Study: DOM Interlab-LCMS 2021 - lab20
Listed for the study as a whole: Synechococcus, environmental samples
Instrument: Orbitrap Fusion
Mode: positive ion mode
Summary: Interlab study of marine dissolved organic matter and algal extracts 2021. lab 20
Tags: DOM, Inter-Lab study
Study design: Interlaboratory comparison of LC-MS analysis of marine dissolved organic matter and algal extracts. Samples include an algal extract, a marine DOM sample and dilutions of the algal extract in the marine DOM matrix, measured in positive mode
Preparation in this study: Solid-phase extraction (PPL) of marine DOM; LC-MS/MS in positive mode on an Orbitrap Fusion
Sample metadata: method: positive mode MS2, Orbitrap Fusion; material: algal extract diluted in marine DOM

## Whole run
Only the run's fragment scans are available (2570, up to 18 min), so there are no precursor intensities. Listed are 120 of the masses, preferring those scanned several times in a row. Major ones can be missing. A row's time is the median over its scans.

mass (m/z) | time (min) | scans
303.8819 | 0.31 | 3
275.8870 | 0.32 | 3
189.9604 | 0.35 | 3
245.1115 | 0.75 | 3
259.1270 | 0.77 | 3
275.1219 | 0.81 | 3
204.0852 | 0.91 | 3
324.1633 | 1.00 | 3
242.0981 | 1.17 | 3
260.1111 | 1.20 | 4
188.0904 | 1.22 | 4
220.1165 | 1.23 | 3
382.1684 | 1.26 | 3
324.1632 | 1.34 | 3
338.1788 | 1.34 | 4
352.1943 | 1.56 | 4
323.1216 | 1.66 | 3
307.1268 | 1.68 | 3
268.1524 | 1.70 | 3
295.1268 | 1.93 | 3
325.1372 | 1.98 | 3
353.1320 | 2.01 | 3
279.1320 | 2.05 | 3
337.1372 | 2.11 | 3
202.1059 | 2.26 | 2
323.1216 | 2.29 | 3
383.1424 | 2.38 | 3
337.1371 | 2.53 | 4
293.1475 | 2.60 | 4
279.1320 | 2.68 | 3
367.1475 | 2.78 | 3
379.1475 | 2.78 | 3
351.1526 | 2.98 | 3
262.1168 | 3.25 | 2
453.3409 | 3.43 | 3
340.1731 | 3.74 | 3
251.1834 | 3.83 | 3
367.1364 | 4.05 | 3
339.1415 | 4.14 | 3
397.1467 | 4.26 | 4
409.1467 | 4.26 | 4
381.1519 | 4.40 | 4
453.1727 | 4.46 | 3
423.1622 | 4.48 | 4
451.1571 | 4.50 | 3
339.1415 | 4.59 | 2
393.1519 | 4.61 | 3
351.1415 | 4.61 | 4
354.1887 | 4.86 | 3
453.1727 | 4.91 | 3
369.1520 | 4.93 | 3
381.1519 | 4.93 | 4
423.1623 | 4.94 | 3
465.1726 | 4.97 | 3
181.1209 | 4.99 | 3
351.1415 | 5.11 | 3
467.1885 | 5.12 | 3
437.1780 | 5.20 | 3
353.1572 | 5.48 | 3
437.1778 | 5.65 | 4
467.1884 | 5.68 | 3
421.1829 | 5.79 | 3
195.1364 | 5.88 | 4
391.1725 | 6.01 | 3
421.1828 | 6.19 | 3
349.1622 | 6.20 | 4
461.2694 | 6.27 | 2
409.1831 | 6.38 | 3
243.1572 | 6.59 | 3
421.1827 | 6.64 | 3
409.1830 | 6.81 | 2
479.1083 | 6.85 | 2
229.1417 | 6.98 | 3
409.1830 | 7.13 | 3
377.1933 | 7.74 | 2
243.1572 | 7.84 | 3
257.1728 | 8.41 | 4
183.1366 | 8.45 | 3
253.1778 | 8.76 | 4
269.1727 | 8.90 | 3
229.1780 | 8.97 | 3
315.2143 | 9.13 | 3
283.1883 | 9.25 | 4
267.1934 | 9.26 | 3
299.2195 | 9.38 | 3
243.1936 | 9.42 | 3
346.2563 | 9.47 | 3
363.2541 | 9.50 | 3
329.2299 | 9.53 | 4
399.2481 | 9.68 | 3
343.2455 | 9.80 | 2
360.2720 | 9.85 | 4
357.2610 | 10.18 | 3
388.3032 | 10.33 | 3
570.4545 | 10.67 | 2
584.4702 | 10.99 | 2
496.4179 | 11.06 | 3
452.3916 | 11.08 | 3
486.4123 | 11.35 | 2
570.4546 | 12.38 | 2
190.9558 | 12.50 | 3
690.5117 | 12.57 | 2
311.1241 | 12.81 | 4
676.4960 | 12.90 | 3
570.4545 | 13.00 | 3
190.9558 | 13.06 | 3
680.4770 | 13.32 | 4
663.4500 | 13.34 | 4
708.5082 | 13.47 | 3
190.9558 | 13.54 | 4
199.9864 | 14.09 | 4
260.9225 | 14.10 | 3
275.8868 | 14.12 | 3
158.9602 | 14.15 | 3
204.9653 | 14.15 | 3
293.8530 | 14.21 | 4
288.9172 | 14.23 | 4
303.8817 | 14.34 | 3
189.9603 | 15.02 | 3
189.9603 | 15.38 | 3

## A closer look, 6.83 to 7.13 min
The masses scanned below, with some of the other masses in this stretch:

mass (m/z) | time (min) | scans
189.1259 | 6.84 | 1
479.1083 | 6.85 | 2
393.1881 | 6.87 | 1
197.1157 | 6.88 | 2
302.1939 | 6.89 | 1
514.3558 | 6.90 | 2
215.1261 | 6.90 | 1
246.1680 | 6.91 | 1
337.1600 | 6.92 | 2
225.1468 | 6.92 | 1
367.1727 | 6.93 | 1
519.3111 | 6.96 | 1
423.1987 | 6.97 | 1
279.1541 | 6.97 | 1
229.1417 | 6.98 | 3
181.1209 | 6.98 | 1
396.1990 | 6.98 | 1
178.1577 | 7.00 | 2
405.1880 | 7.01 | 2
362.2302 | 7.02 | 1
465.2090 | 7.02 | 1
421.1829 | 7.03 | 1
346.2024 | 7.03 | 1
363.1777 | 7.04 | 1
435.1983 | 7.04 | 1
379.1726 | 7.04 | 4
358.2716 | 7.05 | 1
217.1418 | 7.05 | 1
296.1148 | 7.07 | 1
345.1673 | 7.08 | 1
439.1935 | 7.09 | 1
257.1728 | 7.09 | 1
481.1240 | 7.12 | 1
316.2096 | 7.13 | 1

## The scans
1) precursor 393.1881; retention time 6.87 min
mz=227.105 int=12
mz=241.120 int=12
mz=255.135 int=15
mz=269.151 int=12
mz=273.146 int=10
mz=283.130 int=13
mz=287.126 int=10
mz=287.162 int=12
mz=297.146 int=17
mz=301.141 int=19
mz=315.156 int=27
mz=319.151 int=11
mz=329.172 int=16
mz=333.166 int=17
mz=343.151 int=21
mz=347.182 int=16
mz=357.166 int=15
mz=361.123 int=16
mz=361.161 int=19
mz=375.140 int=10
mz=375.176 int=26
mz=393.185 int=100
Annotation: Likely formula C21H28O7 ([M+H]+, ion C21H29O7+).

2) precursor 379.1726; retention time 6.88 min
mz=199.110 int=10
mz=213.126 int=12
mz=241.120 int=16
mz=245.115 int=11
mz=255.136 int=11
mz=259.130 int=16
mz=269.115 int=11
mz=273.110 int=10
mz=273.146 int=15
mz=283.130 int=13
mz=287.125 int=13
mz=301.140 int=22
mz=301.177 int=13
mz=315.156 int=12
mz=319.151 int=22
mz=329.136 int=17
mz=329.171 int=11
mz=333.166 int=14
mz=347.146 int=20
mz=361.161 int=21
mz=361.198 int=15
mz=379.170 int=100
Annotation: Likely formula C20H26O7 ([M+H]+, ion C20H27O7+).

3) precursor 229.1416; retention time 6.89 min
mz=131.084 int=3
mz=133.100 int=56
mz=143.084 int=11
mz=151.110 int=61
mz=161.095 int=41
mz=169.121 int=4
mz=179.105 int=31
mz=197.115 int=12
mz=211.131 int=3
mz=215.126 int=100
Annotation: Likely formula C12H20O4 ([M+H]+, ion C12H21O4+).

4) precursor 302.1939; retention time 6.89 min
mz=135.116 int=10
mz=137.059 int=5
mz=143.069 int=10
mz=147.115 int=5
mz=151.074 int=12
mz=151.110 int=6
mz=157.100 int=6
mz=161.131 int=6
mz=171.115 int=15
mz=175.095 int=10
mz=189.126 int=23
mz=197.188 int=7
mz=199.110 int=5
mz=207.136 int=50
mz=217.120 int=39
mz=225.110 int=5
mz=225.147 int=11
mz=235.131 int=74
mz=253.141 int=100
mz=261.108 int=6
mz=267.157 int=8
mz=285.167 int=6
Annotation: The ion is C15H28NO5+.

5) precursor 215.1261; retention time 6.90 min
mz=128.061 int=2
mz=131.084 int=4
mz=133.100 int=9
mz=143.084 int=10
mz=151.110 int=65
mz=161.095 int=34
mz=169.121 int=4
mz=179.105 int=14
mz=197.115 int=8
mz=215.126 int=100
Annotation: The ion is C11H19O4+.

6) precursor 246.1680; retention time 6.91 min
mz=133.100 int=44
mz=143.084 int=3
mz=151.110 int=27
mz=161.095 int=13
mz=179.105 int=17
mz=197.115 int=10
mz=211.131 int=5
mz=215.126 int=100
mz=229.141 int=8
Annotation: Appears at about the same time as scan 3, and the two masses fit one molecule, C12H20O4, as [M+H]+ there and [M+NH4]+ here. The ion is then C12H24NO4+.

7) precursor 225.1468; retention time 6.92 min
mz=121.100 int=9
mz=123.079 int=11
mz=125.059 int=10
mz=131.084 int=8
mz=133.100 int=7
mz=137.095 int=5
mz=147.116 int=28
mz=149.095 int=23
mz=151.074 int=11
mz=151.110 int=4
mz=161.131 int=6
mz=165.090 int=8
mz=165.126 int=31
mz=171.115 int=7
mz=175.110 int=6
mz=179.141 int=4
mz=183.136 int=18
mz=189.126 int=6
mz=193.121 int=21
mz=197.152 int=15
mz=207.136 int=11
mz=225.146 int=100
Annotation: The ion is C13H21O3+.

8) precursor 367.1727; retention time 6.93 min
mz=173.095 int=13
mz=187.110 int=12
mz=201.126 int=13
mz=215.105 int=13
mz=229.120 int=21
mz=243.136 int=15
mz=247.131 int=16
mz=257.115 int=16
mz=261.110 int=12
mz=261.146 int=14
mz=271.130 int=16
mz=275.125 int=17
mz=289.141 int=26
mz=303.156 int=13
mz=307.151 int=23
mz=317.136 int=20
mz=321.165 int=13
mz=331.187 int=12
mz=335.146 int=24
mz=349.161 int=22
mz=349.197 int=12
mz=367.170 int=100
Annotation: Likely formula C19H26O7 ([M+H]+, ion C19H27O7+).

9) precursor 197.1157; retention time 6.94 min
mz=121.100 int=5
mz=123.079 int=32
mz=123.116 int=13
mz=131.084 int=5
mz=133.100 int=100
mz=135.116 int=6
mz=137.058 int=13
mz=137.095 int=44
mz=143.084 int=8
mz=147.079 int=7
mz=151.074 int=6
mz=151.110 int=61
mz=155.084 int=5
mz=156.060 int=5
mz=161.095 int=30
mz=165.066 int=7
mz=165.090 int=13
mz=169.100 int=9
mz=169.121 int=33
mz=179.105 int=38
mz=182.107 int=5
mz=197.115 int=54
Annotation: The ion is C11H17O3+.

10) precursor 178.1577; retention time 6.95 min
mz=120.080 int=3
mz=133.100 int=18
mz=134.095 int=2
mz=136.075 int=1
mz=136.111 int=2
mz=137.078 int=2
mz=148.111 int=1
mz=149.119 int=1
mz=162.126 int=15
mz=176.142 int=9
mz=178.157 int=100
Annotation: Likely formula C12H19N ([M+H]+, ion C12H20N+). Likely class: Benzene and substituted derivatives.
Possible structures for C12H19N [M+H]+ (probability):
- 2,6-Diisopropylaniline, CC(C)c1cccc(C(C)C)c1N: 0.31
- none of these: 0.69

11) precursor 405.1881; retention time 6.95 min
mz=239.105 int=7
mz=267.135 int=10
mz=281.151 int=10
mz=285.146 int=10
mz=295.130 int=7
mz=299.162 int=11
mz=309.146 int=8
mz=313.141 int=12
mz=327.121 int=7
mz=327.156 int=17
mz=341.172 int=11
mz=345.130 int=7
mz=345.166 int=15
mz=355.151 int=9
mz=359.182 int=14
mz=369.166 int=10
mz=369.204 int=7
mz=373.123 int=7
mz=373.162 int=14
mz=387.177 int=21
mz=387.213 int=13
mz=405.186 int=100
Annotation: The ion is C22H29O7+.

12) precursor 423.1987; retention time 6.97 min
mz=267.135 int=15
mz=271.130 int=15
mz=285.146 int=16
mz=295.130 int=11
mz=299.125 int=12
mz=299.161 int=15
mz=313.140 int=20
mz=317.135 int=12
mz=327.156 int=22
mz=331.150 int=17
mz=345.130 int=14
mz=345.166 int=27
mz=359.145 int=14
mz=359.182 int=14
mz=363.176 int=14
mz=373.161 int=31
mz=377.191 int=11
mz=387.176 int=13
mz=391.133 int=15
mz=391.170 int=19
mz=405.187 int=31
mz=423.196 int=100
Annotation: Likely formula C22H30O8 ([M+H]+, ion C22H31O8+).

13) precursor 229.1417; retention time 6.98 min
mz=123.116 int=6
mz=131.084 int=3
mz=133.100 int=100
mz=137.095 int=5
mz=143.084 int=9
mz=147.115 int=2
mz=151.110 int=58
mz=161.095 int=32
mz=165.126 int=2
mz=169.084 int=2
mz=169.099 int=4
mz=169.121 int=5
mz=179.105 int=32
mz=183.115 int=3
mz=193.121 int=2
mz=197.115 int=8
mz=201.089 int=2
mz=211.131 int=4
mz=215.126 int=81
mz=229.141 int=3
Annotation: Likely formula C12H20O4 ([M+H]+, ion C12H21O4+).

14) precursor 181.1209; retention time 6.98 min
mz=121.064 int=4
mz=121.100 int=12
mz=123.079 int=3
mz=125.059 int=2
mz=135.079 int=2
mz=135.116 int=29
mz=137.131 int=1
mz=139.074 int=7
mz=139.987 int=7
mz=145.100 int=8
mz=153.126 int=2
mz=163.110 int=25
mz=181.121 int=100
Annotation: The ion is C11H17O2+.
Possible structures for C11H16O2 [M+H]+ (probability):
- Dihydroactinidiolide, CC1(C)CCCC2(C)OC(=O)C=C12: 0.23
- 4,4-dimethyl-2-(2-oxopropyl)cyclohex-2-en-1-one, CC(=O)CC1=CC(C)(C)CCC1=O: 0.03
- none of these: 0.74

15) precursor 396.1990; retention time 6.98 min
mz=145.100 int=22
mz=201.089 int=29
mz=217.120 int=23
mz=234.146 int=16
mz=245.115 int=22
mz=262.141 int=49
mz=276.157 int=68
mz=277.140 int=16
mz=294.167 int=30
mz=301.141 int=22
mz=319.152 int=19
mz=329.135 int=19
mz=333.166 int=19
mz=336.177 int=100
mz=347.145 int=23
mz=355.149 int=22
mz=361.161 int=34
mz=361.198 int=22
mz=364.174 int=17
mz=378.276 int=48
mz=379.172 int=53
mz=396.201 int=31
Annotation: The ion is C20H30NO7+.

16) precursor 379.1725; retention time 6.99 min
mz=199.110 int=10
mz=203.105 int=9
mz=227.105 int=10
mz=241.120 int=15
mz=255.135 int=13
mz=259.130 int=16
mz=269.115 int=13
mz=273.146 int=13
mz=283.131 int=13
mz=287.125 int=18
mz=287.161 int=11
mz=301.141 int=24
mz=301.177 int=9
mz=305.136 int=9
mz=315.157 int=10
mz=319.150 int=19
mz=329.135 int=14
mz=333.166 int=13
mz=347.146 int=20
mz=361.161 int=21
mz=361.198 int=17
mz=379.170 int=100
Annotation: The ion is C20H27O7+.

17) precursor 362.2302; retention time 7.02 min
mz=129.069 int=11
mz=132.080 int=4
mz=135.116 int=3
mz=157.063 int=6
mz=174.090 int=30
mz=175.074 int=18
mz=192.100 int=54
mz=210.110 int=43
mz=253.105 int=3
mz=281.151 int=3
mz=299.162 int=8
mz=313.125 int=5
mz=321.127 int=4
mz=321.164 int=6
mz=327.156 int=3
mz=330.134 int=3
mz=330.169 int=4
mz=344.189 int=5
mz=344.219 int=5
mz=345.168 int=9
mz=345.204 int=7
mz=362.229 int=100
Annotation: The ion is C21H32NO4+.

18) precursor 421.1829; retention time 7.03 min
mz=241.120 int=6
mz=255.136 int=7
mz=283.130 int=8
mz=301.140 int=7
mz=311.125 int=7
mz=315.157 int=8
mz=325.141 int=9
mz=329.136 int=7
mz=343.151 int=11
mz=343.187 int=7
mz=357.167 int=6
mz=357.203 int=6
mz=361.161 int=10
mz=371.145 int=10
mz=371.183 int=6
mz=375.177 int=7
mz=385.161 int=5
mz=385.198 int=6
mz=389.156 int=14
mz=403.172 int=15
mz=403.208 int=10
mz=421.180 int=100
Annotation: The ion is C22H29O8+.

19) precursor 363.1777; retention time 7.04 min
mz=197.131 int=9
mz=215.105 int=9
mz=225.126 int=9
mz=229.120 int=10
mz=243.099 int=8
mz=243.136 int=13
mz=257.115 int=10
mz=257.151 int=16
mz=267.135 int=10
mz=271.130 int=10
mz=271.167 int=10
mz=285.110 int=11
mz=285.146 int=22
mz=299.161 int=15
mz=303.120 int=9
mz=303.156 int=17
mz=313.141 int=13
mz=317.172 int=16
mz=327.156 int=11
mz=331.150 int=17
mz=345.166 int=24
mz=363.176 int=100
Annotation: The ion is C20H27O6+.

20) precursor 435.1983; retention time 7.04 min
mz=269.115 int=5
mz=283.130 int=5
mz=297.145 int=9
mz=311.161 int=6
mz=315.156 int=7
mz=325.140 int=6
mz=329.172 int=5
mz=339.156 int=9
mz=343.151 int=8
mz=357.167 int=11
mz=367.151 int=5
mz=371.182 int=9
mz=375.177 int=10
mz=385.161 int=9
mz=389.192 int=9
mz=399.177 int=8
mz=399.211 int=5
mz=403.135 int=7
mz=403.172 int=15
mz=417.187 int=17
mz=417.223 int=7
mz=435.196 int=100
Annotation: Likely formula C23H30O8 ([M+H]+, ion C23H31O8+).

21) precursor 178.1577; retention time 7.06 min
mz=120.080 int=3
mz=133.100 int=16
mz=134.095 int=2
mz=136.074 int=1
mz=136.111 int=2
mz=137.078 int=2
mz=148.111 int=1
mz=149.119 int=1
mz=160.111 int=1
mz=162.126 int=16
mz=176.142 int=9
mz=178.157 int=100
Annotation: Likely formula C12H19N ([M+H]+, ion C12H20N+).
Possible structures for C12H19N [M+H]+ (probability):
- 2,6-Diisopropylaniline, CC(C)c1cccc(C(C)C)c1N: 0.31
- none of these: 0.69

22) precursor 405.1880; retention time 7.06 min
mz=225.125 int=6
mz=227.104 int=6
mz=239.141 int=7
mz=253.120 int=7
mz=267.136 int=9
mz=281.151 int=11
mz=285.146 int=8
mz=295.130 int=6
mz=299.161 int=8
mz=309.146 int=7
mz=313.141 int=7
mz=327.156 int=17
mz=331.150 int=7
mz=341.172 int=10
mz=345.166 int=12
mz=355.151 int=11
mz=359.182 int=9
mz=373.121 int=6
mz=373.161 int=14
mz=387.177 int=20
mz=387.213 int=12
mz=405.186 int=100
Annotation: Appears at about the same time as scan 12, and together they fit one molecule, C22H30O8, as [M+H]+ there and [M+H-H2O]+ here. The ion is then C22H29O7+.

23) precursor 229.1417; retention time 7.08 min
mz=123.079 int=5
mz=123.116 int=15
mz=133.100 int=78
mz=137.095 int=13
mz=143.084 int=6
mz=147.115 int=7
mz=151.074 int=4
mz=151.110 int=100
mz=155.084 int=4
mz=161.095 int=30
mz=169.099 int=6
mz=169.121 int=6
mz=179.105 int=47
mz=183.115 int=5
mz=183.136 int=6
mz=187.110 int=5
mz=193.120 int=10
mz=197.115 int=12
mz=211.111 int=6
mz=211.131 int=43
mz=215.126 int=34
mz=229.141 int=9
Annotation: Likely formula C12H20O4 ([M+H]+, ion C12H21O4+).

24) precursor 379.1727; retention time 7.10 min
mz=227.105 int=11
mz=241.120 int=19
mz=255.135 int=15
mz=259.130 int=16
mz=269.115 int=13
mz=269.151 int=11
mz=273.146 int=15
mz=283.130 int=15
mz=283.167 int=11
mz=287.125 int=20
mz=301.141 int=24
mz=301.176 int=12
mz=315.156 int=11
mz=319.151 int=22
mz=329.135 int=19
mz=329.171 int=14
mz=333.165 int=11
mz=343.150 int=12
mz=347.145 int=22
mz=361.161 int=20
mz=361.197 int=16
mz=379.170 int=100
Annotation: The ion is C20H27O7+.

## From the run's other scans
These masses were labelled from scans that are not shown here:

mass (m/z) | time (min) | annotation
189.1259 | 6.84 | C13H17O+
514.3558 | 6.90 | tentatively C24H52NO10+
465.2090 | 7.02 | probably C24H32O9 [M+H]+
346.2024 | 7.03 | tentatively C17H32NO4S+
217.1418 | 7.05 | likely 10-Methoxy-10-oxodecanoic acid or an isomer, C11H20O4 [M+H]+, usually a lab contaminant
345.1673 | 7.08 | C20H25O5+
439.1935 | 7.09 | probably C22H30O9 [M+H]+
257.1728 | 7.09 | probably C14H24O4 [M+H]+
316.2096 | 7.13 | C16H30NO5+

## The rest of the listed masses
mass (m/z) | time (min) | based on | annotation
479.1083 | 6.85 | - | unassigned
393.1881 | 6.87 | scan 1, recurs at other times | probably C21H28O7 [M+H]+ (perhaps background, or a peak's tail)
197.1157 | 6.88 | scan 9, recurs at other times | C11H17O3+ (perhaps background, or a peak's tail)
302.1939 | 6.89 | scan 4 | C15H28NO5+
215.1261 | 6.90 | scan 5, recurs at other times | C11H19O4+ (perhaps background, or a peak's tail)
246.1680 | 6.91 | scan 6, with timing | probably [M+NH4]+ of the molecule that gives 229.1417 (C12H20O4)
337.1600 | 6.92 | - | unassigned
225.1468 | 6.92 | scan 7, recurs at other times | C13H21O3+ (perhaps background, or a peak's tail)
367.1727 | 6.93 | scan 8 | probably C19H26O7 [M+H]+
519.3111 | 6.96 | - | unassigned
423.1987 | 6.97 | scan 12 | probably C22H30O8 [M+H]+
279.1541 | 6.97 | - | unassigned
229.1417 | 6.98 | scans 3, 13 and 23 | probably C12H20O4 [M+H]+
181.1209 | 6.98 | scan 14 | C11H17O2+
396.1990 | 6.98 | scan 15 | C20H30NO7+
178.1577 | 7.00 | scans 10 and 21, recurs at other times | probably C12H19N [M+H]+ (perhaps background, or a peak's tail)
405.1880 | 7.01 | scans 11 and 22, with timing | probably [M+H-H2O]+ of the molecule that gives 423.1987 (C22H30O8)
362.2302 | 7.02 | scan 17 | C21H32NO4+
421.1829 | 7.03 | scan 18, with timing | probably [M+H-H2O]+ of the molecule that gives 439.1935 (C22H30O9)
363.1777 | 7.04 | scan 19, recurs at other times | C20H27O6+ (perhaps background, or a peak's tail)
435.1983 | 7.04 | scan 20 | probably C23H30O8 [M+H]+
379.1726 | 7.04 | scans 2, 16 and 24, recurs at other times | probably C20H26O7 [M+H]+ (perhaps background, or a peak's tail)
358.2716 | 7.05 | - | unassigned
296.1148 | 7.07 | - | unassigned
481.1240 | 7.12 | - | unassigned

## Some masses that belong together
- At 6.97 min, 2 masses probably come from one molecule, C22H30O8: 423.1987 [M+H]+ and 405.1880 [M+H-H2O]+.
- At 6.98 min, 2 masses probably come from one molecule, C12H20O4: 229.1417 [M+H]+ and 246.1680 [M+NH4]+.
- At 7.09 min, 2 masses probably come from one molecule, C22H30O9: 439.1935 [M+H]+ and 421.1829 [M+H-H2O]+.